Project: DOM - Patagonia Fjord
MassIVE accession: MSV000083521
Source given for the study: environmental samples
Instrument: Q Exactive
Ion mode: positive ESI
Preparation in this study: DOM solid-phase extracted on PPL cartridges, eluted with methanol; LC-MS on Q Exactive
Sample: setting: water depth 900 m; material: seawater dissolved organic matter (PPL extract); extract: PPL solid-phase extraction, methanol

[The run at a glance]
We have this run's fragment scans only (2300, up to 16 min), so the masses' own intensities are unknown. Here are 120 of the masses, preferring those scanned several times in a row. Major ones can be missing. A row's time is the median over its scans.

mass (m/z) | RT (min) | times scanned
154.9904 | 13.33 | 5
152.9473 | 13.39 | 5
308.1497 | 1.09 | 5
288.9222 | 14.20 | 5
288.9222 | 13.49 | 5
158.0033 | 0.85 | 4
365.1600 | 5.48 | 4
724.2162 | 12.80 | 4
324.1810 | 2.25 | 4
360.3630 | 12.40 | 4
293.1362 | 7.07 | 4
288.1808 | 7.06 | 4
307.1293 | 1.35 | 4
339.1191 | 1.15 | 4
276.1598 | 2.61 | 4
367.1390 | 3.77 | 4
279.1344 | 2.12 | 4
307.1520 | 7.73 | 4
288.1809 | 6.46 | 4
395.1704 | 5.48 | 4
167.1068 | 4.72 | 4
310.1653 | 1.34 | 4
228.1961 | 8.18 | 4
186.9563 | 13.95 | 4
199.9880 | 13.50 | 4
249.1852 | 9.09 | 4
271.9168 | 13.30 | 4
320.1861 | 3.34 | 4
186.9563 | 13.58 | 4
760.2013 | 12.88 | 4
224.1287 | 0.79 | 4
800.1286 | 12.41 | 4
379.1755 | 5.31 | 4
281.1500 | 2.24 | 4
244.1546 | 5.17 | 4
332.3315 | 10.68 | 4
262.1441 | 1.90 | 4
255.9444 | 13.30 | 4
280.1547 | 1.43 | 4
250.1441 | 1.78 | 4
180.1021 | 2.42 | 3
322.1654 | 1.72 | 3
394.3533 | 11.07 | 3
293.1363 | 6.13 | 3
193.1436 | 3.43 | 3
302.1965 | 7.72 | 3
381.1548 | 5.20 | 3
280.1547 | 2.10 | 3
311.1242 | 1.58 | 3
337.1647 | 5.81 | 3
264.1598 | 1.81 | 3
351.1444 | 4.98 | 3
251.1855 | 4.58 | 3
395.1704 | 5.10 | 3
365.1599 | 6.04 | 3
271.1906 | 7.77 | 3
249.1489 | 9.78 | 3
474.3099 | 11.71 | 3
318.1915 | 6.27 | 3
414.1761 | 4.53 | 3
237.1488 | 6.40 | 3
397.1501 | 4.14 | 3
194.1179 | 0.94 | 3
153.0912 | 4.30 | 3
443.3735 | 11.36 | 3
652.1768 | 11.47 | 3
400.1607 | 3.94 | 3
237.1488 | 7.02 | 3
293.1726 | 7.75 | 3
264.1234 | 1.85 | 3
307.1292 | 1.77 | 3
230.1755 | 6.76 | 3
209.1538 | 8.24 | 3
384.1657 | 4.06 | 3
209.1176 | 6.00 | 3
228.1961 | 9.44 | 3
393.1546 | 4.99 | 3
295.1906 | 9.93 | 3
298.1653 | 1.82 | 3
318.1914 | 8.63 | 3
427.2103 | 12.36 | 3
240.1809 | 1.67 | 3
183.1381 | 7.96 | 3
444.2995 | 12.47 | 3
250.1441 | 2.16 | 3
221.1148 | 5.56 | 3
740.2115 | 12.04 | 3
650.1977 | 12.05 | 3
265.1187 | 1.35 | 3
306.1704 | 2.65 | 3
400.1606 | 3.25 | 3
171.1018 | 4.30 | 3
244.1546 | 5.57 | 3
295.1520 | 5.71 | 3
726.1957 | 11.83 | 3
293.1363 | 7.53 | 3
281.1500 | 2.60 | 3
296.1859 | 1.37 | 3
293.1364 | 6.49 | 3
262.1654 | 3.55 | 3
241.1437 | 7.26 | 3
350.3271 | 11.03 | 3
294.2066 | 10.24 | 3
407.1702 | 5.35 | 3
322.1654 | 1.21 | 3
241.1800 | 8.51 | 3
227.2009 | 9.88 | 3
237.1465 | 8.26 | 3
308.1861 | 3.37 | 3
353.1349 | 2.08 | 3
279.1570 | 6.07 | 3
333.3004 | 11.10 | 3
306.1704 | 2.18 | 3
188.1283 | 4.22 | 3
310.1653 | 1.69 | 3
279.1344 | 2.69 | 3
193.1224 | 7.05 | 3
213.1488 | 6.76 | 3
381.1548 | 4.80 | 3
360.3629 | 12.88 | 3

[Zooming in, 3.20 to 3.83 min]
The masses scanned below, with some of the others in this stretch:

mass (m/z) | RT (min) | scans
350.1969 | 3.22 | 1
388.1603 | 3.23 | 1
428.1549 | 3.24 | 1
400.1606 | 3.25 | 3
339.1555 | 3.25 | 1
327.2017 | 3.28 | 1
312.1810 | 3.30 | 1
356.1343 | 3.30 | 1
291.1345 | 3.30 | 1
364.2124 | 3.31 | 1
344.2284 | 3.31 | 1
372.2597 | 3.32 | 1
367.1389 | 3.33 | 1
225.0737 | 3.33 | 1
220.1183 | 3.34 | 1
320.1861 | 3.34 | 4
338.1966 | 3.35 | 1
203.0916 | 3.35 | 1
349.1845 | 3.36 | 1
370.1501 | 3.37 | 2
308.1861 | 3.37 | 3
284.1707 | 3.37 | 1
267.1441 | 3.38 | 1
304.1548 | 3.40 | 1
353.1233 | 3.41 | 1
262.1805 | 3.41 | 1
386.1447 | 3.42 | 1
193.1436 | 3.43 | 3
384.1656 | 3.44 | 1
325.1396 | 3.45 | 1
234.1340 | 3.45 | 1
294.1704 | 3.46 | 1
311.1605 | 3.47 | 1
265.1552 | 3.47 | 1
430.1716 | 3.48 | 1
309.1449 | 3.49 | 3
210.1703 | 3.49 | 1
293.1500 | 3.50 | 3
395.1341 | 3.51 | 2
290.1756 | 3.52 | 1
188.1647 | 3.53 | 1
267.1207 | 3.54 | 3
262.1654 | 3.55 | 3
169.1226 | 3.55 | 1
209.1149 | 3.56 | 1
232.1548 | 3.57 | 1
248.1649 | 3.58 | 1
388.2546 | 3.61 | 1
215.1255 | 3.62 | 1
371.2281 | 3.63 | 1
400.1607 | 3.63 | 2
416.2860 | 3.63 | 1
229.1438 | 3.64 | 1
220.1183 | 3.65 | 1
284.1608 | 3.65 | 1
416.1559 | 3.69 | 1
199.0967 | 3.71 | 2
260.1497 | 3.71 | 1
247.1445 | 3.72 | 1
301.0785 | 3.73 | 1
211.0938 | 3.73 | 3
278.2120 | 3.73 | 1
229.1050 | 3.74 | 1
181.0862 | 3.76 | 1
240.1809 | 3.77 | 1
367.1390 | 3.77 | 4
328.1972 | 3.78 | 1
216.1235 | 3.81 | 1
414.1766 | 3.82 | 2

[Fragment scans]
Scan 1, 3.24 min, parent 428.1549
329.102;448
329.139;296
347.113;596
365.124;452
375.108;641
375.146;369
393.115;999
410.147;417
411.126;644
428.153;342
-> Ion formula C19H26NO10+; adduct and structure open.
Assigned peaks: 329.102: C18H17O6+ | 347.113: C18H19O7+ | 365.124: C18H21O8+ (loss of CH5NO2) | 375.108: C19H19O8+ (loss of 2 H2O + NH3) | 428.153: C19H26NO10+ precursor

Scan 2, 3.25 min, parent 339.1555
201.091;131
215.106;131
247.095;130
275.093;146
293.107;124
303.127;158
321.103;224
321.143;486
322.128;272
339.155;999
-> Best ion formula, uncertain: C16H23N2O6+. This ion alone may not settle the call.

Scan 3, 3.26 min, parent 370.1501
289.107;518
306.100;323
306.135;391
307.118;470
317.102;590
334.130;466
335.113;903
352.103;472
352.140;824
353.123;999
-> Losses from the precursor: NH3 to 353.123, H2O to 352.140, H2O + NH3 to 335.113. Formula candidates: C17H24NO8+, score 0.95. If C17H24NO8+: assigned product ions: 353.123 C17H21O8+, 352.140 C17H22NO7+, 335.113 C17H19O7+, 317.102 C17H17O6+, 307.118 C16H19O6+, 289.107 C16H17O5+.

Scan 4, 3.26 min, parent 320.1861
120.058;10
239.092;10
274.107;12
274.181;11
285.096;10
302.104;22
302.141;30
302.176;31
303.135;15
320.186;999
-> Best ion formula, uncertain: C18H26NO4+. This scan alone may not settle the call.

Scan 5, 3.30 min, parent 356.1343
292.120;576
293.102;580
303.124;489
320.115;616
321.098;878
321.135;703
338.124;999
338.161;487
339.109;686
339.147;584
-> Ion formula C16H22NO8+; adduct and structure open.

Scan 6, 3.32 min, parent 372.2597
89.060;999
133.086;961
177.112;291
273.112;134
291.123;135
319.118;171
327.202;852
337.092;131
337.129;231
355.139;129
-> Losses from the precursor: C2H7N to 327.202. By mass alone: 133.086 C6H13O3+, 89.060 C4H9O2+. Often a marker: 133.086 (polyethylene glycol unit), 89.060 (polyethylene glycol unit); isomers are possible.

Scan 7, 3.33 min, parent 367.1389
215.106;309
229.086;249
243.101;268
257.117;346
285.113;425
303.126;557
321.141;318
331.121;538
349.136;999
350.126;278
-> Unassigned.

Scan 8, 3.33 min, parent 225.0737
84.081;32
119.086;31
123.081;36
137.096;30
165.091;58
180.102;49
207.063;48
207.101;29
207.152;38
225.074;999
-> Losses from the precursor: H2O to 207.063.

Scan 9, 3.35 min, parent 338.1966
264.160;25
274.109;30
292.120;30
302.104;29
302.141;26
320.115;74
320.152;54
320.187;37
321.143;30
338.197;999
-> Best ion formula, uncertain: C18H28NO5+. This ion alone may not settle the call.

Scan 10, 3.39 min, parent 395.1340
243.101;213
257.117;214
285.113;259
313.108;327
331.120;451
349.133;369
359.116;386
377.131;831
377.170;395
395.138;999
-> No annotation.

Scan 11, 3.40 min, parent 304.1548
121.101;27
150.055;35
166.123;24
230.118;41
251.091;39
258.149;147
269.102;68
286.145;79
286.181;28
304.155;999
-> C17H22NO4+; most likely C17H21NO4 as [M+H]+. No structure assigned.
Assigned peaks: 150.055: C8H8NO2+ | 166.123: C10H16NO+ | 230.118: C14H16NO2+ (loss of C3H6O2) | 258.149: C16H20NO2+ (loss of CH2O2) | 304.155: C17H22NO4+ precursor

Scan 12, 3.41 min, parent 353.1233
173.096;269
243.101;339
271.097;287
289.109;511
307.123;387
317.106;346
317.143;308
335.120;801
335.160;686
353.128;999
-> Best ion formula, uncertain: C17H21O8+.

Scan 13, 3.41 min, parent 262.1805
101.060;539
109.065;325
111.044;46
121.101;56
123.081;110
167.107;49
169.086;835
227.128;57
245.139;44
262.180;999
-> Best ion formula, uncertain: C16H24NO2+.
Assigned peaks: 101.060: C5H9O2+ | 109.065: C7H9O+ | 111.044: C6H7O2+ | 167.107: C10H15O2+ (loss of C6H9N) | 262.180: C16H24NO2+ precursor

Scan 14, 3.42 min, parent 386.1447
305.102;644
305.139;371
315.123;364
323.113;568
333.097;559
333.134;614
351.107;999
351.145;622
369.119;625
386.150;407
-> C17H24NO9+; most likely C17H20O9 as [M+NH4]+. No structure assigned.
Assigned peaks: 305.102: C16H17O6+ | 323.113: C16H19O7+ (loss of CH5NO2) | 333.097: C17H17O7+ (loss of 2 H2O + NH3) | 351.107: C17H19O8+ (loss of H2O + NH3) | 369.119: C17H21O9+ (loss of NH3)

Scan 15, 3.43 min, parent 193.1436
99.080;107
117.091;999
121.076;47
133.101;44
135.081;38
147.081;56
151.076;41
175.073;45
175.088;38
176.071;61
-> C9H21O4+; most likely C9H20O4 as [M+H]+. No structure assigned. Class: Organooxygen compounds.
Assigned peaks: 99.080: C6H11O+ | 117.091: C6H13O2+ (loss of C3H8O2)

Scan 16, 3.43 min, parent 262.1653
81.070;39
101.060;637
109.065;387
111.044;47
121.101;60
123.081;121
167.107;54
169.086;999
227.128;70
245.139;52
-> C12H24NO5+; most likely C12H20O5 as [M+NH4]+. No structure assigned.
Assigned peaks: 101.060: C5H9O2+ | 109.065: C7H9O+ | 111.044: C6H7O2+ | 167.107: C10H15O2+ | 169.086: C9H13O3+ | 227.128: C12H19O4+ (loss of H2O + NH3) | 245.139: C12H21O5+ (loss of NH3)

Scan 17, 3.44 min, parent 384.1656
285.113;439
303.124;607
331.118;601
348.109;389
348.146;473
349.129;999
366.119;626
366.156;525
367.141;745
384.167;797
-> C18H26NO8+; most likely C18H22O8 as [M+NH4]+. No structure assigned.
Assigned peaks: 285.113: C17H17O4+ | 303.124: C17H19O5+ | 331.118: C18H19O6+ (loss of 2 H2O + NH3) | 349.129: C18H21O7+ (loss of H2O + NH3) | 384.167: C18H26NO8+ precursor

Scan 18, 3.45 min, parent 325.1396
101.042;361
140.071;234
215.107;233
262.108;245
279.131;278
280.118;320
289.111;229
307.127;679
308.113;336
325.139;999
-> Ion formula C15H21N2O6+; adduct and structure open.
Assigned peaks: 140.071: C7H10NO2+ | 215.107: C14H15O2+ | 262.108: C14H16NO4+ (loss of CH5NO2) | 280.118: C14H18NO5+ (loss of CH3NO) | 308.113: C15H18NO6+ (loss of NH3) | 325.139: C15H21N2O6+ precursor

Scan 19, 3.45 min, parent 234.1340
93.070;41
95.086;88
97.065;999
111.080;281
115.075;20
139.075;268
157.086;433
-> C10H20NO5+; most likely C10H16O5 as [M+NH4]+. No structure assigned. Class: Lactones.
Assigned peaks: 93.070: C7H9+ | 95.086: C7H11+ | 97.065: C6H9O+ | 111.080: C7H11O+ | 139.075: C8H11O2+ | 157.086: C8H13O3+ (loss of C2H7NO2)

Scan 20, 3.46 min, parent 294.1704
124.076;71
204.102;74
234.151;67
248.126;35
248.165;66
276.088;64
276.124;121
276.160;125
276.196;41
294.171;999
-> Ion formula C16H24NO4+; adduct and structure open.
Assigned peaks: 124.076: C7H10NO+ | 204.102: C12H14NO2+ (loss of C4H10O2) | 248.165: C15H22NO2+ (loss of CH2O2) | 276.160: C16H22NO3+ (loss of H2O) | 294.171: C16H24NO4+ precursor

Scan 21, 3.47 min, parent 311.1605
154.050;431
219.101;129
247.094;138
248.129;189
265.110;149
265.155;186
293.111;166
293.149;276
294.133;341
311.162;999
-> Ion formula C15H23N2O5+; adduct and structure open.
Assigned peaks: 154.050: C7H8NO3+ | 219.101: C13H15O3+ (loss of C2H8N2O2) | 248.129: C14H18NO3+ (loss of CH5NO2) | 265.155: C14H21N2O3+ (loss of CH2O2) | 293.149: C15H21N2O4+ (loss of H2O) | 311.162: C15H23N2O5+ precursor

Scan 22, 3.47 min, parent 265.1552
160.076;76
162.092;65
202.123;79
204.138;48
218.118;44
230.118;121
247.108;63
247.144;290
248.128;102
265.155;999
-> Ion formula C14H21N2O3+; adduct and structure open.
Assigned peaks: 160.076: C10H10NO+ | 162.092: C10H12NO+ | 202.123: C13H16NO+ (loss of CH5NO2) | 204.138: C13H18NO+ (loss of CH3NO2) | 218.118: C13H16NO2+ (loss of CH5NO) | 230.118: C14H16NO2+ (loss of H2O + NH3) | 247.144: C14H19N2O2+ (loss of H2O) | 248.128: C14H18NO3+ (loss of NH3) | 265.155: C14H21N2O3+ precursor

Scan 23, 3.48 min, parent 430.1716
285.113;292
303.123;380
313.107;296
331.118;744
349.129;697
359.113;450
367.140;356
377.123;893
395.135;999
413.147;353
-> C19H28NO10+; most likely C19H24O10 as [M+NH4]+. No structure assigned.
Assigned peaks: 285.113: C17H17O4+ | 303.123: C17H19O5+ | 313.107: C18H17O5+ | 331.118: C18H19O6+ | 349.129: C18H21O7+ | 359.113: C19H19O7+ | 377.123: C19H21O8+ (loss of 2 H2O + NH3)

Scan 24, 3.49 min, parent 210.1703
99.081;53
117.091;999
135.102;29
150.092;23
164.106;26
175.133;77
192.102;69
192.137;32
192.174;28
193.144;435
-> Comes out with scan 15, and the two masses fit one molecule, C9H20O4, as [M+H]+ there and [M+NH4]+ here. That would make the ion C9H24NO4+.
Assigned peaks: 99.081: C6H11O+ | 117.091: C6H13O2+ | 175.133: C9H19O3+ (loss of H2O + NH3) | 193.144: C9H21O4+ (loss of NH3)
Possible structures for C9H20O4 [M+NH4]+ (probability): 1-[2-(2-hydroxypropoxy)propoxy]propan-2-ol, CC(O)COCC(C)OCC(C)O (0.12) | 3-[3-(3-hydroxypropoxy)propoxy]propan-1-ol, OCCCOCCCOCCCO (0.08) | something else (0.80)

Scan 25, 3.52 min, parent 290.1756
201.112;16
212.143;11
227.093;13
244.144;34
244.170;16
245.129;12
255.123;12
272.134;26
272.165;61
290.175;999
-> Best ion formula, uncertain: C17H24NO3+.

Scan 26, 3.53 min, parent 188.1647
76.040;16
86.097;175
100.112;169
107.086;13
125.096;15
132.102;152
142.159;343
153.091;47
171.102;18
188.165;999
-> C10H22NO2+; most likely C10H21NO2 as [M+H]+. No structure assigned. Class: Carboxylic acids and derivatives.
Assigned peaks: 76.040: C2H6NO2+ | 86.097: C5H12N+ | 100.112: C6H14N+ (loss of C4H8O2) | 125.096: C8H13O+ | 132.102: C6H14NO2+ (loss of C4H8) | 142.159: C9H20N+ (loss of CH2O2) | 188.165: C10H22NO2+ precursor
Possible structures for C10H21NO2 [M+H]+ (probability): 2-(dibutylamino)acetic acid, CCCCN(CCCC)CC(=O)O (0.36) | something else (0.64)

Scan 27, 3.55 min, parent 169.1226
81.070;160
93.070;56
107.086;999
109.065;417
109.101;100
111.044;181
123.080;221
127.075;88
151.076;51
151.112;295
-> Ion formula C10H17O2+; adduct and structure open.
Assigned peaks: 81.070: C6H9+ (loss of C4H8O2) | 93.070: C7H9+ (loss of C3H8O2) | 107.086: C8H11+ (loss of C2H6O2) | 109.065: C7H9O+ (loss of C3H8O) | 109.101: C8H13+ (loss of C2H4O2) | 111.044: C6H7O2+ (loss of C4H10) | 127.075: C7H11O2+ (loss of C3H6) | 151.112: C10H15O+ (loss of H2O)

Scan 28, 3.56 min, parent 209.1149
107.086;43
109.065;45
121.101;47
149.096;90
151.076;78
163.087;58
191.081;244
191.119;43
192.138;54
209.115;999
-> Best ion formula, uncertain: C10H18NaO3+. The call may need more than this one scan.

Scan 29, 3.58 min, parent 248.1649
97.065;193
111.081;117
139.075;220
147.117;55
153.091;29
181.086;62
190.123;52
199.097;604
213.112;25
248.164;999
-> Best ion formula, uncertain: C15H22NO2+.

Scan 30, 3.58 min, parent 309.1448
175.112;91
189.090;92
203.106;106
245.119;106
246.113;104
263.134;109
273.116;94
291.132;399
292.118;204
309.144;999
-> Ion formula C15H21N2O5+; adduct and structure open.
Assigned peaks: 175.112: C12H15O+ | 189.090: C12H13O2+ | 203.106: C13H15O2+ | 246.113: C14H16NO3+ (loss of CH5NO2) | 292.118: C15H18NO5+ (loss of NH3) | 309.144: C15H21N2O5+ precursor

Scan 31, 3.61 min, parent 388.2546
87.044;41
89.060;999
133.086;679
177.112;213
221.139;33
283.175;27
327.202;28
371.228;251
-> [M+NH4]+ of C16H34O9: Octaethylene glycol, OCCOCCOCCOCCOCCOCCOCCOCCO.
Assigned peaks: 87.044: C4H7O2+ | 89.060: C4H9O2+ from *CCOCCO | 133.086: C6H13O3+ from *CCOCCOCCO | 177.112: C8H17O4+ from *CCOCCOCCOCCO | 371.228: C16H35O9+ (loss of NH3)
Possible structures for C16H34O9 [M+NH4]+ (probability): Octaethylene glycol, OCCOCCOCCOCCOCCOCCOCCOCCO (0.91) | something else (0.09)

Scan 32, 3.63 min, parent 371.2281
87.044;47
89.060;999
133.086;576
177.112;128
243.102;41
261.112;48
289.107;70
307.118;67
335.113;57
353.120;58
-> Comes out with scan 31, and together they fit one molecule, C16H34O9, as [M+NH4]+ there and [M+H]+ here. Tentatively Octaethylene glycol, OCCOCCOCCOCCOCCOCCOCCOCCO (C16H34O9, [M+H]+).
Assigned peaks: 87.044: C4H7O2+ | 89.060: C4H9O2+ | 133.086: C6H13O3+ | 177.112: C8H17O4+
Possible structures for C16H34O9 [M+H]+ (probability): Octaethylene glycol, OCCOCCOCCOCCOCCOCCOCCOCCO (0.64) | something else (0.36)

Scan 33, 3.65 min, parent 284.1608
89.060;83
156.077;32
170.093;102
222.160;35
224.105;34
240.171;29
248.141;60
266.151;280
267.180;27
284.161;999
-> Best ion formula, uncertain: C13H22N3O4+.
Assigned peaks: 89.060: C4H9O2+ | 156.077: C6H10N3O2+ | 170.093: C7H12N3O2+ | 222.160: C12H20N3O+ (loss of CH2O3) | 224.105: C12H16O4+• | 240.171: C12H22N3O2+ (loss of CO2) | 266.151: C13H20N3O3+ (loss of H2O) | 284.161: C13H22N3O4+ precursor

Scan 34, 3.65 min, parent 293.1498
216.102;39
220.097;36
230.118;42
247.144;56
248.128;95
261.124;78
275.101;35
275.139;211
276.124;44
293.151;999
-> C15H21N2O4+; most likely C15H20N2O4 as [M+H]+. No structure assigned.
Assigned peaks: 216.102: C13H14NO2+ (loss of C2H7NO2) | 220.097: C12H14NO3+ (loss of C3H7NO) | 230.118: C14H16NO2+ (loss of CH5NO2) | 247.144: C14H19N2O2+ (loss of CH2O2) | 248.128: C14H18NO3+ (loss of CH3NO) | 261.124: C14H17N2O3+ (loss of CH4O) | 275.139: C15H19N2O3+ (loss of H2O) | 276.124: C15H18NO4+ (loss of NH3) | 293.151: C15H21N2O4+ precursor
Possible structures for C15H20N2O4 [M+H]+ (probability): Bripiodionen, CC(C)C1OC(=C2C(=O)C(CC(N)=O)N=C2O)C=CC1C (0.06) | Epiderstatin, CC1CC(C)C(O)=NC1=CC(=O)CC1CC(=O)N=C(O)C1 (0.05) | something else (0.89)

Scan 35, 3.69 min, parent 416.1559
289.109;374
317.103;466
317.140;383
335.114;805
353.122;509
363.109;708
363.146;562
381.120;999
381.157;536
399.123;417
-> C18H26NO10+; most likely C18H22O10 as [M+NH4]+. No structure assigned.

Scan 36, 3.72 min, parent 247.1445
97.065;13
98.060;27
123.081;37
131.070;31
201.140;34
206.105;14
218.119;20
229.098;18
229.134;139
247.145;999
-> Ion formula C14H19N2O2+; adduct and structure open.
Assigned peaks: 97.065: C6H9O+ | 98.060: C5H8NO+ | 206.105: C11H14N2O2+• | 229.134: C14H17N2O+ (loss of H2O) | 247.145: C14H19N2O2+ precursor

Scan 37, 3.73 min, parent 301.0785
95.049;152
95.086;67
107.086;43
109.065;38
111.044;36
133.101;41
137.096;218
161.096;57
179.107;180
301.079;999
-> By mass alone: 137.096 C9H13O+, 111.044 C6H7O2+, 109.065 C7H9O+, 107.086 C8H11+, 95.086 C7H11+, 95.049 C6H7O+.

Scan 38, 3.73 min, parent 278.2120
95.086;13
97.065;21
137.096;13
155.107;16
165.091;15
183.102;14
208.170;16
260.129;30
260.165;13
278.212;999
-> Best ion formula, uncertain: C17H28NO2+.
Assigned peaks: 95.086: C7H11+ | 97.065: C6H9O+ | 137.096: C9H13O+ | 155.107: C9H15O2+ | 165.091: C10H13O2+ | 208.170: C13H22NO+ (loss of C4H6O) | 278.212: C17H28NO2+ precursor

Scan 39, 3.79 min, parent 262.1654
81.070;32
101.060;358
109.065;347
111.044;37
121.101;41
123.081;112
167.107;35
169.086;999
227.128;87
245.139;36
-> Ion formula C12H24NO5+; adduct and structure open.
Assigned peaks: 101.060: C5H9O2+ | 109.065: C7H9O+ | 169.086: C9H13O3+ | 227.128: C12H19O4+ (loss of H2O + NH3)

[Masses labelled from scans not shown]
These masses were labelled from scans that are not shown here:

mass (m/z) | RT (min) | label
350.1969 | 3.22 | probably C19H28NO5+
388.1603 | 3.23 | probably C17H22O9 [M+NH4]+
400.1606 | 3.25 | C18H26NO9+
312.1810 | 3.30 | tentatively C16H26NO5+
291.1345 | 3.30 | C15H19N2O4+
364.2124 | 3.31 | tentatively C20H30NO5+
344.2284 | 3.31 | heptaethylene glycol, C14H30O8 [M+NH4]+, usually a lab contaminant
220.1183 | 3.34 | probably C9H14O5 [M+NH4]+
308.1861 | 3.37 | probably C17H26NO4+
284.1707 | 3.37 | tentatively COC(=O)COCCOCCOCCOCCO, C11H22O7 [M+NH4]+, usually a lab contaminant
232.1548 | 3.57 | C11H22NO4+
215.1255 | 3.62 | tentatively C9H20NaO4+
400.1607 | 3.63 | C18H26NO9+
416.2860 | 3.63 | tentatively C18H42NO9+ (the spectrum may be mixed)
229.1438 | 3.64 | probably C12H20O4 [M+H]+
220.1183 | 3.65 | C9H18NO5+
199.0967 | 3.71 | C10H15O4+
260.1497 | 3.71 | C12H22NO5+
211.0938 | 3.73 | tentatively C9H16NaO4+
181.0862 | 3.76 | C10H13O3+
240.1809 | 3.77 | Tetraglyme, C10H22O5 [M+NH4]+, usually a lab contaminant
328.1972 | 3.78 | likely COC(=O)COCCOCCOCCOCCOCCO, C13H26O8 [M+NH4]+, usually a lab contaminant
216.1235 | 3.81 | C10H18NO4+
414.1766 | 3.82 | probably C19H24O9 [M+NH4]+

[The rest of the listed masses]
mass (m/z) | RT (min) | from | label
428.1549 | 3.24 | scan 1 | C19H26NO10+
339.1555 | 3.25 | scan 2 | tentatively C16H23N2O6+
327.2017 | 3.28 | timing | probably [M+H]+ of the molecule that gives 344.2284 (heptaethylene glycol), usually a lab contaminant
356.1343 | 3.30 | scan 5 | probably C16H22NO8+
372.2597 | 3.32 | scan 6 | unknown
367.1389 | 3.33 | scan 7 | unknown
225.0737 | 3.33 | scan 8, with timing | probably [M+Na]+ of the molecule that gives 220.1183 (C9H14O5)
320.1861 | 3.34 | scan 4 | tentatively C18H26NO4+
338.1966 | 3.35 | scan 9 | tentatively C18H28NO5+
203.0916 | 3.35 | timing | probably [M+H]+ of the molecule that gives 220.1183 (C9H14O5)
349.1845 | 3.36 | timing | probably [M+Na]+ of the molecule that gives 344.2284 (heptaethylene glycol), usually a lab contaminant
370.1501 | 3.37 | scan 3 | unknown
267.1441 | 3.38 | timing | probably [M+H]+ of the molecule that gives 284.1707 (tentatively COC(=O)COCCOCCOCCOCCO), usually a lab contaminant
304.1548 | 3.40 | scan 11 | probably C17H21NO4 [M+H]+
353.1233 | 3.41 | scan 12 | tentatively C17H21O8+
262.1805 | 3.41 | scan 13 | tentatively C16H24NO2+
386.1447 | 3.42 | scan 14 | probably C17H20O9 [M+NH4]+
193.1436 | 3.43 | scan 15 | probably C9H20O4 [M+H]+
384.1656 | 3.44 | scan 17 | probably C18H22O8 [M+NH4]+
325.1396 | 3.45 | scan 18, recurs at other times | C15H21N2O6+ (perhaps background, or a peak's tail)
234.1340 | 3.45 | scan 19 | probably C10H16O5 [M+NH4]+
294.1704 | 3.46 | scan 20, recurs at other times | C16H24NO4+ (perhaps background, or a peak's tail)
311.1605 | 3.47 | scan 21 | C15H23N2O5+
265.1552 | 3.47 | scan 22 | C14H21N2O3+
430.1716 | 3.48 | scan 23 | probably C19H24O10 [M+NH4]+
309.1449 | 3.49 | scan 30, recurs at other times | C15H21N2O5+ (perhaps background, or a peak's tail)
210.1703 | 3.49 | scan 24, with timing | probably [M+NH4]+ of the molecule that gives 193.1436 (C9H20O4)
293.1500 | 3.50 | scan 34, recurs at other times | probably C15H20N2O4 [M+H]+ (perhaps background, or a peak's tail)
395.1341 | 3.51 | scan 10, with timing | probably [M+H-H2O]+ of the molecule that gives 430.1716 (C19H24O10)
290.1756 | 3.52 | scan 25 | tentatively C17H24NO3+
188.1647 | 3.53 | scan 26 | probably C10H21NO2 [M+H]+
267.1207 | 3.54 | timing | probably [M+Na]+ of the molecule that gives 262.1654 (C12H20O5)
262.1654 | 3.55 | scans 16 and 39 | probably C12H20O5 [M+NH4]+
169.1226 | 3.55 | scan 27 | C10H17O2+
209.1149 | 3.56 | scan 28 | tentatively C10H18NaO3+
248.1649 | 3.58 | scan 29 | tentatively C15H22NO2+
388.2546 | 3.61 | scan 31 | Octaethylene glycol, C16H34O9 [M+NH4]+, usually a lab contaminant
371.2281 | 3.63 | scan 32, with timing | probably [M+H]+ of the molecule that gives 388.2546 (Octaethylene glycol), usually a lab contaminant
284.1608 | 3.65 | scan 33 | tentatively C13H22N3O4+
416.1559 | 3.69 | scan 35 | probably C18H22O10 [M+NH4]+
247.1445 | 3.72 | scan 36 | C14H19N2O2+
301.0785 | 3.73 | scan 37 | unknown
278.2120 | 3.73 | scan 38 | tentatively C17H28NO2+
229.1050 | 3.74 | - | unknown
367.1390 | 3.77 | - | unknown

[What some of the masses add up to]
- At 3.31 min, 3 masses probably come from one molecule, heptaethylene glycol (C14H30O8), usually a lab contaminant: 344.2284 [M+NH4]+, 327.2017 [M+H]+ and 349.1845 [M+Na]+.
- At 3.34 min, 3 masses probably come from one molecule, C9H14O5: 220.1183 [M+NH4]+, 203.0916 [M+H]+ and 225.0737 [M+Na]+.
- At 3.37 min, 2 masses probably come from one molecule, tentatively COC(=O)COCCOCCOCCOCCO (C11H22O7), usually a lab contaminant: 284.1707 [M+NH4]+ and 267.1441 [M+H]+.
- At 3.43 min, 2 masses probably come from one molecule, C9H20O4: 193.1436 [M+H]+ and 210.1703 [M+NH4]+.
- At 3.48 min, 2 masses probably come from one molecule, C19H24O10: 430.1716 [M+NH4]+ and 395.1341 [M+H-H2O]+.
- At 3.55 min, 2 masses probably come from one molecule, C12H20O5: 262.1654 [M+NH4]+ and 267.1207 [M+Na]+.
- At 3.61 min, 2 masses probably come from one molecule, Octaethylene glycol (C16H34O9), usually a lab contaminant: 388.2546 [M+NH4]+ and 371.2281 [M+H]+.